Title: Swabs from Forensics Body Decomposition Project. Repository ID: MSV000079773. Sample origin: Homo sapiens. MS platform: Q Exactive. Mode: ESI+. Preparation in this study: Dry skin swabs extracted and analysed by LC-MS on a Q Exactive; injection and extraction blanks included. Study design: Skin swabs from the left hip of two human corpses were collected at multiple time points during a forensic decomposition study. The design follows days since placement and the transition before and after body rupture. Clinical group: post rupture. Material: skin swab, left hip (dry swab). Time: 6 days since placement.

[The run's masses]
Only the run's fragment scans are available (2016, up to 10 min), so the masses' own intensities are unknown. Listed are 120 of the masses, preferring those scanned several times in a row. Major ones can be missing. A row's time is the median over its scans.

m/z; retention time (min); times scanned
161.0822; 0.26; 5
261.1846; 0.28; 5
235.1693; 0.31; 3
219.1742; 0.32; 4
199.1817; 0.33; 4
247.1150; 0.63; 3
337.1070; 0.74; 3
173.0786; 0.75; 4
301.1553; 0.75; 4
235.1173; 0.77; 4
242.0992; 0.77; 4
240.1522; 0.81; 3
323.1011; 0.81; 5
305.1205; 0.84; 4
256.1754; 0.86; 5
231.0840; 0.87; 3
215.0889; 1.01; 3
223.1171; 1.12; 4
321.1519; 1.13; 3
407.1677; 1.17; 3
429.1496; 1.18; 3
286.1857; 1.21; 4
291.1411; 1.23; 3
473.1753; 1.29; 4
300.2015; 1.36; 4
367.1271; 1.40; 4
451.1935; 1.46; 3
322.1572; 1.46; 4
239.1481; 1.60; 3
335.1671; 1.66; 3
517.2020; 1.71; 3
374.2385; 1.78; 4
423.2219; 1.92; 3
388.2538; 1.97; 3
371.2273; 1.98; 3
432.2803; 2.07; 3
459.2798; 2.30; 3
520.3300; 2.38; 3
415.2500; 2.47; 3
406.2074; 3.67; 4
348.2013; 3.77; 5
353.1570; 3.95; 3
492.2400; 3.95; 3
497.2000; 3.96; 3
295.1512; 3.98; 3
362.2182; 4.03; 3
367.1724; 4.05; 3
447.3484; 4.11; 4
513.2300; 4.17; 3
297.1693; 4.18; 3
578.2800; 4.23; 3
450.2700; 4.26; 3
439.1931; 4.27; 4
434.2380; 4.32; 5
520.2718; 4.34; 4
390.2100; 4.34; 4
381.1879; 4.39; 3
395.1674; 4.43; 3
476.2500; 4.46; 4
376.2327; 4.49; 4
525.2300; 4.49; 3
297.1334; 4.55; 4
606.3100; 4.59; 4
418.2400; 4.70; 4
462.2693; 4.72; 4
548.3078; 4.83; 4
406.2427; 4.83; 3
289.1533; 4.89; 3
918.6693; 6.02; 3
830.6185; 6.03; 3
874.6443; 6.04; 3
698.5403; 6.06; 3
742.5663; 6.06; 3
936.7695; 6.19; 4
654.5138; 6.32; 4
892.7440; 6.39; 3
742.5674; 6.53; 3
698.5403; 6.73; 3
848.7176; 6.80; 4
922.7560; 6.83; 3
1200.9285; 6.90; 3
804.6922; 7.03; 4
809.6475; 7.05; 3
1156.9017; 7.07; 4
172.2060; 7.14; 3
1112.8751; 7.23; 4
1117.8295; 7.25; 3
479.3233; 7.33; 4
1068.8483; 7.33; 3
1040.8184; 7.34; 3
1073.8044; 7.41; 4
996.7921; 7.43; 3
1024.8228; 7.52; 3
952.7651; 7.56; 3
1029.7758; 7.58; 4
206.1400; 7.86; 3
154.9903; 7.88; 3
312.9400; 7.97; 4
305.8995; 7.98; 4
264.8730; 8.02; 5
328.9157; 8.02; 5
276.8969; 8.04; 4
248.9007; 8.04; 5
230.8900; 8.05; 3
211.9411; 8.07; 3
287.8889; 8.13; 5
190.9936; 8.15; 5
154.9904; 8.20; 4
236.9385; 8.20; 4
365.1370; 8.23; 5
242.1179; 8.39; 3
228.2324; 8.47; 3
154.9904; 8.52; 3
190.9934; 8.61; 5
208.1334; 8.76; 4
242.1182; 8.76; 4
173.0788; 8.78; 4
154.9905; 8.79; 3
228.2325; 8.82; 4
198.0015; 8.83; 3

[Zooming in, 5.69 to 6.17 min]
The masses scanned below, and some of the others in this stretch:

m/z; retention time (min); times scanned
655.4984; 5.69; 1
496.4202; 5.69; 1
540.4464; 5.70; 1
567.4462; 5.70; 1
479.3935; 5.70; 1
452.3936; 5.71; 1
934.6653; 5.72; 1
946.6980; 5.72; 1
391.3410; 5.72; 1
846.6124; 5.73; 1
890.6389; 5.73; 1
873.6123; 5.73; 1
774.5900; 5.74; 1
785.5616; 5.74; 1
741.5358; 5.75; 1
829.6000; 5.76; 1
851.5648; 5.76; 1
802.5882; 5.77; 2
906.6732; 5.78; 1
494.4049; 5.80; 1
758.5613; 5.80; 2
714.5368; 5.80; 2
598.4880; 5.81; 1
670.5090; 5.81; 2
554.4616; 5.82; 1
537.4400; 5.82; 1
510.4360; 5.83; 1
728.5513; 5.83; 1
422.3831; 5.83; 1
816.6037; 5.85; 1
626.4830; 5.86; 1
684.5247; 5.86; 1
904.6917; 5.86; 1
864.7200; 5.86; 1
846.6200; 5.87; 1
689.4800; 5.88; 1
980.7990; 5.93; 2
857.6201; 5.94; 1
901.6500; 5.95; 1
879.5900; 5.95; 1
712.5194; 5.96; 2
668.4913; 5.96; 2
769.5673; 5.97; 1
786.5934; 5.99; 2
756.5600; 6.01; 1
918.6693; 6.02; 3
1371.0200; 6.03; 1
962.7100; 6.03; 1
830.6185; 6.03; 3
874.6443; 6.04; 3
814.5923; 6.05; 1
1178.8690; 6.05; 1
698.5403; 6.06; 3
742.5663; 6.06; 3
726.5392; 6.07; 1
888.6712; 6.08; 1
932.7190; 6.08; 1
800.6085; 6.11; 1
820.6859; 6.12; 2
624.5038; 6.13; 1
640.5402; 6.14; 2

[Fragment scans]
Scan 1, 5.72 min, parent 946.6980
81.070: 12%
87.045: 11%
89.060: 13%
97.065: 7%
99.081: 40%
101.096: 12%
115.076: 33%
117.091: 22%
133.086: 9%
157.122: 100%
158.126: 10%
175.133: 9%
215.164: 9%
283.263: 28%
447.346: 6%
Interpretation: Tentative composition C48H100NO16+. Estimated probability 0.57.
Possible structures for C48H96O16 [M+NH4]+ (probability):
  C=CCOCC(C)OCC(C)OCC(C)OCC(C)OCC(C)OCC(C)OCC(C)OCC(C)OCC(C)OCC(C)OCC(C)OCC(C)OCC(C)OCC(C)OCC(C)O (in silico) (10%)
  C=CCOC(C)COC(C)COC(C)COC(C)COC(C)COC(C)COC(C)COC(C)COC(C)COC(C)COC(C)COC(C)COC(C)COC(C)COC(C)CO (in silico) (4%)
  not listed (86%)
Peak assignments:
  81.070: C6H9+
  87.045: C4H7O2+
  89.060: C4H9O2+
  97.065: C6H9O+
  99.081: C6H11O+
  101.096: C6H13O+
  115.076: C6H11O2+
  117.091: C6H13O2+
  157.122: C9H17O2+
  175.133: C9H19O3+
  215.164: C12H23O3+
  283.263: C18H35O2+
  447.346: C28H47O4+

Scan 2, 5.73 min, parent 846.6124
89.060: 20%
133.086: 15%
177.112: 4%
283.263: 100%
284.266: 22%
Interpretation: Likely CCCCCCCCCCCCCCCC(=O)OCCOCCOCCOCCOCCOCCOCCOCCOCCOCCOCCOCCOCCO or a close isomer (C42H84O15, [M+NH4]+). Estimated probability 0.74. Likely class: Fatty Acyls.
Peak assignments:
  89.060: C4H9O2+
  283.263: C18H35O2+

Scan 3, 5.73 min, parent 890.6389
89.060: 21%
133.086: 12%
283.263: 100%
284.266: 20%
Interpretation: Likely CCCCCCCCCCCCCCCC(=O)OCCOCCOCCOCCOCCOCCOCCOCCOCCOCCOCCOCCOCCOCCO or a close isomer (C44H88O16, [M+NH4]+). Estimated probability 0.73.
Peak assignments:
  89.060: C4H9O2+
  283.263: C18H35O2+

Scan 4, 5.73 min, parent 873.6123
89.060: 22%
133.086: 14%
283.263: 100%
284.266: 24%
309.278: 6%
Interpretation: Appears at about the same time as scan 3, and together they fit one molecule, C44H88O16, as [M+NH4]+ there and [M+H]+ here. Tentatively CCCCCCCCCCCCCCCC(=O)OCCOCCOCCOCCOCCOCCOCCOCCOCCOCCOCCOCCOCCOCCO or a related isomer (C44H88O16, [M+H]+). Estimated probability 0.63.
Peak assignments:
  89.060: C4H9O2+
  283.263: C18H35O2+
  309.278: C20H37O2+

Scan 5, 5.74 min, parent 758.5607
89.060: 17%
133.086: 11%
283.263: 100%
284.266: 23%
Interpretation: Likely CCCCCCCCCCCCCCCC(=O)OCCOCCOCCOCCOCCOCCOCCOCCOCCOCCOCCO or a close isomer (C38H76O13, [M+NH4]+). Estimated probability 0.72. Likely class: Fatty Acyls.
Peak assignments:
  89.060: C4H9O2+
  283.263: C18H35O2+

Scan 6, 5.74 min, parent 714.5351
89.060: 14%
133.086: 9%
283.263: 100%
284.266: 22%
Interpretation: Likely CCCCCCCCCCCCCCCC(=O)OCCOCCOCCOCCOCCOCCOCCOCCOCCOCCO or a close isomer (C36H72O12, [M+NH4]+). Estimated probability 0.74. Likely class: Fatty Acyls.
Peak assignments:
  89.060: C4H9O2+
  283.263: C18H35O2+

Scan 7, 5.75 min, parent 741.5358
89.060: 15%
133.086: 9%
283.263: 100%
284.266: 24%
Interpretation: Elutes with scan 5, and together they fit one molecule, C38H76O13, as [M+NH4]+ there and [M+H]+ here. Likely CCCCCCCCCCCCCCCC(=O)OCCOCCOCCOCCOCCOCCOCCOCCOCCOCCOCCO or a close isomer (C38H76O13, [M+H]+). Estimated probability 0.74.
Peak assignments:
  89.060: C4H9O2+
  283.263: C18H35O2+

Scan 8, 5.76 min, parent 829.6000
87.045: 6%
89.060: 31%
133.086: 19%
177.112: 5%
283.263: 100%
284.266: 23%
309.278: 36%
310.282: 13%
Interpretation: Tentative composition C42H86NO14+. The selected precursor is its M+1 isotope peak. Estimated probability 0.56.

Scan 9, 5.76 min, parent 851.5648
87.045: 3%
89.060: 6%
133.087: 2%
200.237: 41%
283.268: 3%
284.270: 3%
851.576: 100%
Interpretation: Appears at about the same time as scan 2, and together they fit one molecule, C42H84O15, as [M+NH4]+ there and [M+Na]+ here. The ion is then C42H84NaO15+.

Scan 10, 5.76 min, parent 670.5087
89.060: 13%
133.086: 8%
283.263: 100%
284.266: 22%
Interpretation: Likely CCCCCCCCCCCCCCCC(=O)OCCOCCOCCOCCOCCOCCOCCOCCOCCO or a close isomer (C34H68O11, [M+NH4]+). Estimated probability 0.71. Likely class: Fatty Acyls.
Peak assignments:
  89.060: C4H9O2+
  283.263: C18H35O2+

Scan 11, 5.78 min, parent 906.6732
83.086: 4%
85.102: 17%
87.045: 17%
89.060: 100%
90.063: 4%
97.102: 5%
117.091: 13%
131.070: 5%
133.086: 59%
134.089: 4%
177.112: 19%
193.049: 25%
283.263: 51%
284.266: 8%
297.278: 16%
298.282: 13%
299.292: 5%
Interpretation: Ion C45H96NO16+, likely [M+NH4]+ of C45H92O16; structure open. Estimated probability 0.90.
Possible structures for C45H92O16 [M+NH4]+ (probability):
  CCCCCCCCCCCCCCCOCCOCCOCCOCCOCCOCCOCCOCCOCCOCCOCCOCCOCCOCCOCCO (22%)
  not listed (78%)
Peak assignments:
  83.086: C6H11+
  85.102: C6H13+
  87.045: C4H7O2+
  89.060: C4H9O2+
  97.102: C7H13+
  117.091: C6H13O2+
  131.070: C6H11O3+
  193.049: C10H9O4+
  283.263: C18H35O2+
  297.278: C19H37O2+

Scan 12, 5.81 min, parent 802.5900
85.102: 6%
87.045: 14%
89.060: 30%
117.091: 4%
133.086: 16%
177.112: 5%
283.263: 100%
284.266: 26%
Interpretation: Likely CCCCCCCCCCCCCCCC(=O)OCCOCCOCCOCCOCCOCCOCCOCCOCCOCCOCCOCCO or a close isomer (C40H80O14, [M+NH4]+). Estimated probability 0.72. Likely class: Fatty Acyls.
Peak assignments:
  85.102: C6H13+
  87.045: C4H7O2+
  89.060: C4H9O2+
  117.091: C6H13O2+
  283.263: C18H35O2+

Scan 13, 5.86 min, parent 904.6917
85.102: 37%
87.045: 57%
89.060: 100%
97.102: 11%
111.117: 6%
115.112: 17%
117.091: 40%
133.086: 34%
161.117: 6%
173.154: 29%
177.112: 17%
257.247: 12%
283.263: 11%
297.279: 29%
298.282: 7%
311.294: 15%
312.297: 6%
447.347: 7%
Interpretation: Ion C46H98NO15+, likely [M+NH4]+ of C46H94O15; structure open. Estimated probability 0.73.
Peak assignments:
  85.102: C6H13+
  87.045: C4H7O2+
  89.060: C4H9O2+
  97.102: C7H13+
  111.117: C8H15+
  115.112: C7H15O+
  117.091: C6H13O2+
  161.117: C8H17O3+
  173.154: C10H21O2+
  257.247: C16H33O2+
  283.263: C18H35O2+
  297.279: C19H37O2+
  311.294: C20H39O2+
  447.347: C28H47O4+

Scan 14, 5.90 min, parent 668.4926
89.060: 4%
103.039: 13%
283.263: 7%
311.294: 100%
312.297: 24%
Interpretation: Likely CCCCCCCCCCCCCCCCCC(=O)OCCOCCOCCOCCOCCOCCOCCOCC(=O)O or a close isomer (C34H66O11, [M+NH4]+). Estimated probability 0.72. Likely class: Carboxylic acids and derivatives.
Peak assignments:
  89.060: C4H9O2+
  103.039: C4H7O3+
  283.263: C18H35O2+
  311.294: C20H39O2+

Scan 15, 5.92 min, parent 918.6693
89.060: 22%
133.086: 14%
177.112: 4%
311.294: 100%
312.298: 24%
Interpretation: Likely CCCCCCCCCCCCCCCCCC(=O)OCCOCCOCCOCCOCCOCCOCCOCCOCCOCCOCCOCCOCCOCCO or a close isomer (C46H92O16, [M+NH4]+). Estimated probability 0.70. Likely class: Fatty Acyls.
Peak assignments:
  89.060: C4H9O2+
  311.294: C20H39O2+

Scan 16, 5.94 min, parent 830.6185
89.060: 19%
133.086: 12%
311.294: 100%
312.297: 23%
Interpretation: Likely CCCCCCCCCCCCCCCCCC(=O)OCCOCCOCCOCCOCCOCCOCCOCCOCCOCCOCCOCCO or a close isomer (C42H84O14, [M+NH4]+). Estimated probability 0.73. Likely class: Fatty Acyls.
Peak assignments:
  89.060: C4H9O2+
  311.294: C20H39O2+

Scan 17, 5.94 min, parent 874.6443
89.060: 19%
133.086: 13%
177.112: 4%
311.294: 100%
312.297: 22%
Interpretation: Ion C44H92NO15+, likely [M+NH4]+ of C44H88O15; structure open. Estimated probability 0.89.
Possible structures for C44H88O15 [M+NH4]+ (probability):
  CCCCCCCCCCCCCCCCCC(=O)OCCOCCOCCOCCOCCOCCOCCOCCOCCOCCOCCOCCOCCO (in silico) (22%)
  not listed (78%)
Peak assignments:
  89.060: C4H9O2+
  311.294: C20H39O2+

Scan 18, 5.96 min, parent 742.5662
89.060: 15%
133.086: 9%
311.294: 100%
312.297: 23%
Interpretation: Tentatively CCCCCCCCCCCCCCCCCC(=O)OCCOCCOCCOCCOCCOCCOCCOCCOCCOCCO or a related isomer (C38H76O12, [M+NH4]+). Estimated probability 0.69. Likely class: Fatty Acyls.
Peak assignments:
  89.060: C4H9O2+
  311.294: C20H39O2+

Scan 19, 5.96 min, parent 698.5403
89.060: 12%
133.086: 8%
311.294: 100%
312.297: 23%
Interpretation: Likely CCCCCCCCCCCCCCCCCC(=O)OCCOCCOCCOCCOCCOCCOCCOCCOCCO or a close isomer (C36H72O11, [M+NH4]+). Estimated probability 0.74. Likely class: Fatty Acyls.
Peak assignments:
  89.060: C4H9O2+
  311.294: C20H39O2+

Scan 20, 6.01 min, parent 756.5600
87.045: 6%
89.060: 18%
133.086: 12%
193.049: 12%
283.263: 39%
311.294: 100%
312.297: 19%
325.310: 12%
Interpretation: Low-mass fragments fit 89.060 C4H9O2+, 87.045 C4H7O2+. Often a marker: 89.060 (polyethylene glycol unit); isomers are possible. No confident formula. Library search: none.

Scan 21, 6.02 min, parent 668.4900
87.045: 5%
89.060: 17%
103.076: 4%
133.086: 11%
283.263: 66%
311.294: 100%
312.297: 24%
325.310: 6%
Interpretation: Tentatively CCCCCCCCCCCCCCCCCC(=O)OCCOCCOCCOCCOCCOCCOCCOCC(=O)O or a related isomer (C34H66O11, [M+NH4]+). Estimated probability 0.70. Likely class: Carboxylic acids and derivatives.
Peak assignments:
  87.045: C4H7O2+
  89.060: C4H9O2+
  103.076: C5H11O2+
  283.263: C18H35O2+
  311.294: C20H39O2+
  325.310: C21H41O2+

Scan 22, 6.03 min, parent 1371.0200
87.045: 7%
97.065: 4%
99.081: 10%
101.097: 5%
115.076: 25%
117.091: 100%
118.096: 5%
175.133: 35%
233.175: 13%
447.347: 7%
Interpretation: [M+NH4]+ of C69H140O24, probably CC(O)COC(C)COC(C)COC(C)COC(C)COC(C)COC(C)COC(C)COC(C)COC(C)COC(C)COC(C)COC(C)COC(C)COC(C)COC(C)COC(C)COC(C)COC(C)COC(C)COC(C)COC(C)COC(C)CO. Estimated probability 0.72.
Possible structures for C69H140O24 [M+NH4]+ (probability):
  CC(O)COC(C)COC(C)COC(C)COC(C)COC(C)COC(C)COC(C)COC(C)COC(C)COC(C)COC(C)COC(C)COC(C)COC(C)COC(C)COC(C)COC(C)COC(C)COC(C)COC(C)COC(C)COC(C)CO (72%)
  not listed (28%)
Peak assignments:
  87.045: C4H7O2+
  97.065: C6H9O+
  99.081: C6H11O+
  101.097: C6H13O+
  115.076: C6H11O2+
  117.091: C6H13O2+
  175.133: C9H19O3+
  233.175: C12H25O4+
  447.347: C28H47O4+

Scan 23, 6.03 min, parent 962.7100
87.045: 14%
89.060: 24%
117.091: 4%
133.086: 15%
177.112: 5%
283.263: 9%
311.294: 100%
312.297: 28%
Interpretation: Low-mass fragments fit 89.060 C4H9O2+, 87.045 C4H7O2+. Often a marker: 89.060 (polyethylene glycol unit); isomers are possible. No confident formula. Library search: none.

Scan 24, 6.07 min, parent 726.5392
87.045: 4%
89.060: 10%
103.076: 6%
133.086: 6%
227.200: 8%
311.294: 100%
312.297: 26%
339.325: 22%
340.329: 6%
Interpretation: Ion C37H76NO12+, likely [M+NH4]+ of C37H72O12; structure open. Estimated probability 0.84.
Possible structures for C37H72O12 [M+NH4]+ (probability):
  CCCCCCCCCCCCCCCCCC(=O)OCCOCCOCCOCCOCCOCCOCCOCCOCCC(=O)O (45%)
  CCCCCCCCCCCCCCCCCC(=O)OCCOCCOCCOCCOCCOCCOCCOCCOCC(=O)OC (20%)
  not listed (35%)
Peak assignments:
  87.045: C4H7O2+
  89.060: C4H9O2+
  103.076: C5H11O2+
  227.200: C14H27O2+
  311.294: C20H39O2+
  339.325: C22H43O2+

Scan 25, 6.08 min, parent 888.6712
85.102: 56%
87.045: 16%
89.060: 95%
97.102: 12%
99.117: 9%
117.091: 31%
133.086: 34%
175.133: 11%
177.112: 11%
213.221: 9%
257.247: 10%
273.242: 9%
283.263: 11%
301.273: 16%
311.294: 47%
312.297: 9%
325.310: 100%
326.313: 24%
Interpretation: Low-mass fragments fit 99.117 C7H15+, 97.102 C7H13+, 89.060 C4H9O2+, 87.045 C4H7O2+, 85.102 C6H13+. Often a marker: 89.060 (polyethylene glycol unit); isomers are possible. No confident formula. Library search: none.

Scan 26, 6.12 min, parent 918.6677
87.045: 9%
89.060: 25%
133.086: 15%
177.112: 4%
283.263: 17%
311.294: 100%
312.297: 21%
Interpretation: Tentatively CCCCCCCCCCCCCCCCCC(=O)OCCOCCOCCOCCOCCOCCOCCOCCOCCOCCOCCOCCOCCOCCO or a related isomer (C46H92O16, [M+NH4]+). Estimated probability 0.69. Likely class: Fatty Acyls.
Peak assignments:
  87.045: C4H7O2+
  89.060: C4H9O2+
  283.263: C18H35O2+
  311.294: C20H39O2+

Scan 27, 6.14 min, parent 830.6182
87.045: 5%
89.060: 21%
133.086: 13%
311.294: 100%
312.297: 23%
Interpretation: Likely CCCCCCCCCCCCCCCCCC(=O)OCCOCCOCCOCCOCCOCCOCCOCCOCCOCCOCCOCCO or a close isomer (C42H84O14, [M+NH4]+). Estimated probability 0.73.
Peak assignments:
  87.045: C4H7O2+
  89.060: C4H9O2+
  311.294: C20H39O2+

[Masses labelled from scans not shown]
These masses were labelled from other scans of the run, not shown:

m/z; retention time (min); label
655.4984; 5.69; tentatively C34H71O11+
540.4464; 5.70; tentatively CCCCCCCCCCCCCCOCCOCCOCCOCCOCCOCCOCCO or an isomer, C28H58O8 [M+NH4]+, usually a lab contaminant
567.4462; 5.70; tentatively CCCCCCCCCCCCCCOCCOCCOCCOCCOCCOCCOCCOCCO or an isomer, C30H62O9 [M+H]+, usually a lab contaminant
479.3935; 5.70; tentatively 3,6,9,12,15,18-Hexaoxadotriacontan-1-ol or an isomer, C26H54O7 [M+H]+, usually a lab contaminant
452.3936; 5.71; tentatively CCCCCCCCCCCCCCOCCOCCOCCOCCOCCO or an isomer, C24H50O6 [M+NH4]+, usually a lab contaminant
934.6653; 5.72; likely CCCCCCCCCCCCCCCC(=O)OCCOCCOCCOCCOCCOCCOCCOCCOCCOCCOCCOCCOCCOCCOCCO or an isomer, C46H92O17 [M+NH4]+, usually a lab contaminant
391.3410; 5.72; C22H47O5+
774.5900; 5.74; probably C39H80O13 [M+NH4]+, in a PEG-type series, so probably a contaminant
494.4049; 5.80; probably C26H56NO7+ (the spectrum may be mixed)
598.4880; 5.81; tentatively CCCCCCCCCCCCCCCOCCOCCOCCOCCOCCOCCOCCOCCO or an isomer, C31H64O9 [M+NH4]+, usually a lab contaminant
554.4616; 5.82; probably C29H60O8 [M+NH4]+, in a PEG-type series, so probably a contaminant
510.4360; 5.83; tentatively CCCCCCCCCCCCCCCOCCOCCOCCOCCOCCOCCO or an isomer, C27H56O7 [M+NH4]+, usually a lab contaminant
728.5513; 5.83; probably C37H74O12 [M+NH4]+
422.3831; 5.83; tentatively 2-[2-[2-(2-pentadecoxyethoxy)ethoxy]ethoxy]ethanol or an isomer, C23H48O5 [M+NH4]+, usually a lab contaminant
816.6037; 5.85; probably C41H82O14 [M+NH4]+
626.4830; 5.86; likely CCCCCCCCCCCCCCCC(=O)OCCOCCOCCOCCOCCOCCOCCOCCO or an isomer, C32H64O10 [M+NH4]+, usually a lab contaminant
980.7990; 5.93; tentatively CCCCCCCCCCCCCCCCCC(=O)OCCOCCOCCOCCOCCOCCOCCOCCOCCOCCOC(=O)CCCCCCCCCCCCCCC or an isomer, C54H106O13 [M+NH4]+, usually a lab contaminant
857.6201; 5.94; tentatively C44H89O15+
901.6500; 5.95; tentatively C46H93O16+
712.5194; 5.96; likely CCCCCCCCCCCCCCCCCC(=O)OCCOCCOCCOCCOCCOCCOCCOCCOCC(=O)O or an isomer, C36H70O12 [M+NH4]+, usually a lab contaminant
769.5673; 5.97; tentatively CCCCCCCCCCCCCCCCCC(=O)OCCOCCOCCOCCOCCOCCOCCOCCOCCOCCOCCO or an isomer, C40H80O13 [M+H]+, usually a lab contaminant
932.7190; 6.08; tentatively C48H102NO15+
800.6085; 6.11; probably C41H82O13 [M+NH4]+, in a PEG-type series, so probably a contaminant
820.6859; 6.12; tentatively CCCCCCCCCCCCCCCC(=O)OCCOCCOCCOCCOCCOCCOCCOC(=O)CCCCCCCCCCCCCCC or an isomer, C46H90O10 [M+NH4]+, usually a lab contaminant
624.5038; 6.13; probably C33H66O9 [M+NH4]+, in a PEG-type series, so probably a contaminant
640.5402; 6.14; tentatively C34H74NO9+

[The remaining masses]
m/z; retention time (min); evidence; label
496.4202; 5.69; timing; probably [M+NH4]+ of the molecule that gives 479.3935 (tentatively 3,6,9,12,15,18-Hexaoxadotriacontan-1-ol or an isomer), usually a lab contaminant
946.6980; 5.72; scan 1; tentatively C48H100NO16+
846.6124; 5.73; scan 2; likely CCCCCCCCCCCCCCCC(=O)OCCOCCOCCOCCOCCOCCOCCOCCOCCOCCOCCOCCOCCO or an isomer, C42H84O15 [M+NH4]+, usually a lab contaminant
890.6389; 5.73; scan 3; likely CCCCCCCCCCCCCCCC(=O)OCCOCCOCCOCCOCCOCCOCCOCCOCCOCCOCCOCCOCCOCCO or an isomer, C44H88O16 [M+NH4]+, usually a lab contaminant
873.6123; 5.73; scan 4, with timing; probably [M+H]+ of the molecule that gives 890.6389 (C44H88O16), usually a lab contaminant
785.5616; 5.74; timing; probably [M+H]+ of the molecule that gives 802.5882 (C40H80O14), usually a lab contaminant
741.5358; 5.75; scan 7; likely CCCCCCCCCCCCCCCC(=O)OCCOCCOCCOCCOCCOCCOCCOCCOCCOCCOCCO or an isomer, C38H76O13 [M+H]+, usually a lab contaminant
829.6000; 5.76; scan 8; perhaps an isotope peak of C42H86NO14+
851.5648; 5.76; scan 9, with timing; probably [M+Na]+ of the molecule that gives 846.6124 (C42H84O15), usually a lab contaminant
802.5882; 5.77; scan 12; likely CCCCCCCCCCCCCCCC(=O)OCCOCCOCCOCCOCCOCCOCCOCCOCCOCCOCCOCCO or an isomer, C40H80O14 [M+NH4]+, usually a lab contaminant
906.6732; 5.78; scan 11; probably C45H92O16 [M+NH4]+, in a PEG-type series, so probably a contaminant
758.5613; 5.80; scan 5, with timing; probably [M+NH4]+ of the molecule that gives 741.5358 (C38H76O13), usually a lab contaminant
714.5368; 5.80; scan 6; likely CCCCCCCCCCCCCCCC(=O)OCCOCCOCCOCCOCCOCCOCCOCCOCCOCCO or an isomer, C36H72O12 [M+NH4]+, usually a lab contaminant
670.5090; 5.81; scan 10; likely CCCCCCCCCCCCCCCC(=O)OCCOCCOCCOCCOCCOCCOCCOCCOCCO or an isomer, C34H68O11 [M+NH4]+, usually a lab contaminant
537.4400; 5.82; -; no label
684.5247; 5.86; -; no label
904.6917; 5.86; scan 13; probably C46H94O15 [M+NH4]+
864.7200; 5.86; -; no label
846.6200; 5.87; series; likely a PEG-type polymer or detergent, one of a series with steps of C2H4O
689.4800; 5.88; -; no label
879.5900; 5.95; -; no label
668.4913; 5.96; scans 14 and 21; likely CCCCCCCCCCCCCCCCCC(=O)OCCOCCOCCOCCOCCOCCOCCOCC(=O)O or an isomer, C34H66O11 [M+NH4]+, usually a lab contaminant
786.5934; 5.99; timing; probably [M+NH4]+ of the molecule that gives 769.5673 (C40H80O13), usually a lab contaminant
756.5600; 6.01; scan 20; no label
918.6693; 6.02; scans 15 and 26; likely CCCCCCCCCCCCCCCCCC(=O)OCCOCCOCCOCCOCCOCCOCCOCCOCCOCCOCCOCCOCCOCCO or an isomer, C46H92O16 [M+NH4]+, usually a lab contaminant
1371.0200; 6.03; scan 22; likely CC(O)COC(C)COC(C)COC(C)COC(C)COC(C)COC(C)COC(C)COC(C)COC(C)COC(C)COC(C)COC(C)COC(C)COC(C)COC(C)COC(C)COC(C)COC(C)COC(C)COC(C)COC(C)COC(C)CO, C69H140O24 [M+NH4]+, usually a lab contaminant
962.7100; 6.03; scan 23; no label
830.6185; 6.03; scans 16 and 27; likely CCCCCCCCCCCCCCCCCC(=O)OCCOCCOCCOCCOCCOCCOCCOCCOCCOCCOCCOCCO or an isomer, C42H84O14 [M+NH4]+, usually a lab contaminant
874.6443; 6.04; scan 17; probably C44H88O15 [M+NH4]+, in a PEG-type series, so probably a contaminant
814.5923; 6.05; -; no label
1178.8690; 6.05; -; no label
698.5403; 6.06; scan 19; likely CCCCCCCCCCCCCCCCCC(=O)OCCOCCOCCOCCOCCOCCOCCOCCOCCO or an isomer, C36H72O11 [M+NH4]+, usually a lab contaminant
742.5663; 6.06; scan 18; tentatively CCCCCCCCCCCCCCCCCC(=O)OCCOCCOCCOCCOCCOCCOCCOCCOCCOCCO or an isomer, C38H76O12 [M+NH4]+, usually a lab contaminant
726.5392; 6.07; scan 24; probably C37H72O12 [M+NH4]+
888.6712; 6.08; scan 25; no label

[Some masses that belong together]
- At 5.70 min, 2 masses probably come from one molecule, tentatively 3,6,9,12,15,18-Hexaoxadotriacontan-1-ol or an isomer (C26H54O7), usually a lab contaminant: 479.3935 [M+H]+ and 496.4202 [M+NH4]+.
- At 5.73 min, 2 masses probably come from one molecule, likely CCCCCCCCCCCCCCCC(=O)OCCOCCOCCOCCOCCOCCOCCOCCOCCOCCOCCOCCOCCO or an isomer (C42H84O15), usually a lab contaminant: 846.6124 [M+NH4]+ and 851.5648 [M+Na]+.
- At 5.73 min, 2 masses probably come from one molecule, likely CCCCCCCCCCCCCCCC(=O)OCCOCCOCCOCCOCCOCCOCCOCCOCCOCCOCCOCCOCCOCCO or an isomer (C44H88O16), usually a lab contaminant: 890.6389 [M+NH4]+ and 873.6123 [M+H]+.
- At 5.75 min, 2 masses probably come from one molecule, likely CCCCCCCCCCCCCCCC(=O)OCCOCCOCCOCCOCCOCCOCCOCCOCCOCCOCCO or an isomer (C38H76O13), usually a lab contaminant: 741.5358 [M+H]+ and 758.5613 [M+NH4]+.
- At 5.77 min, 2 masses probably come from one molecule, likely CCCCCCCCCCCCCCCC(=O)OCCOCCOCCOCCOCCOCCOCCOCCOCCOCCOCCOCCO or an isomer (C40H80O14), usually a lab contaminant: 802.5882 [M+NH4]+ and 785.5616 [M+H]+.
- At 5.97 min, 2 masses probably come from one molecule, tentatively CCCCCCCCCCCCCCCCCC(=O)OCCOCCOCCOCCOCCOCCOCCOCCOCCOCCOCCO or an isomer (C40H80O13), usually a lab contaminant: 769.5673 [M+H]+ and 786.5934 [M+NH4]+.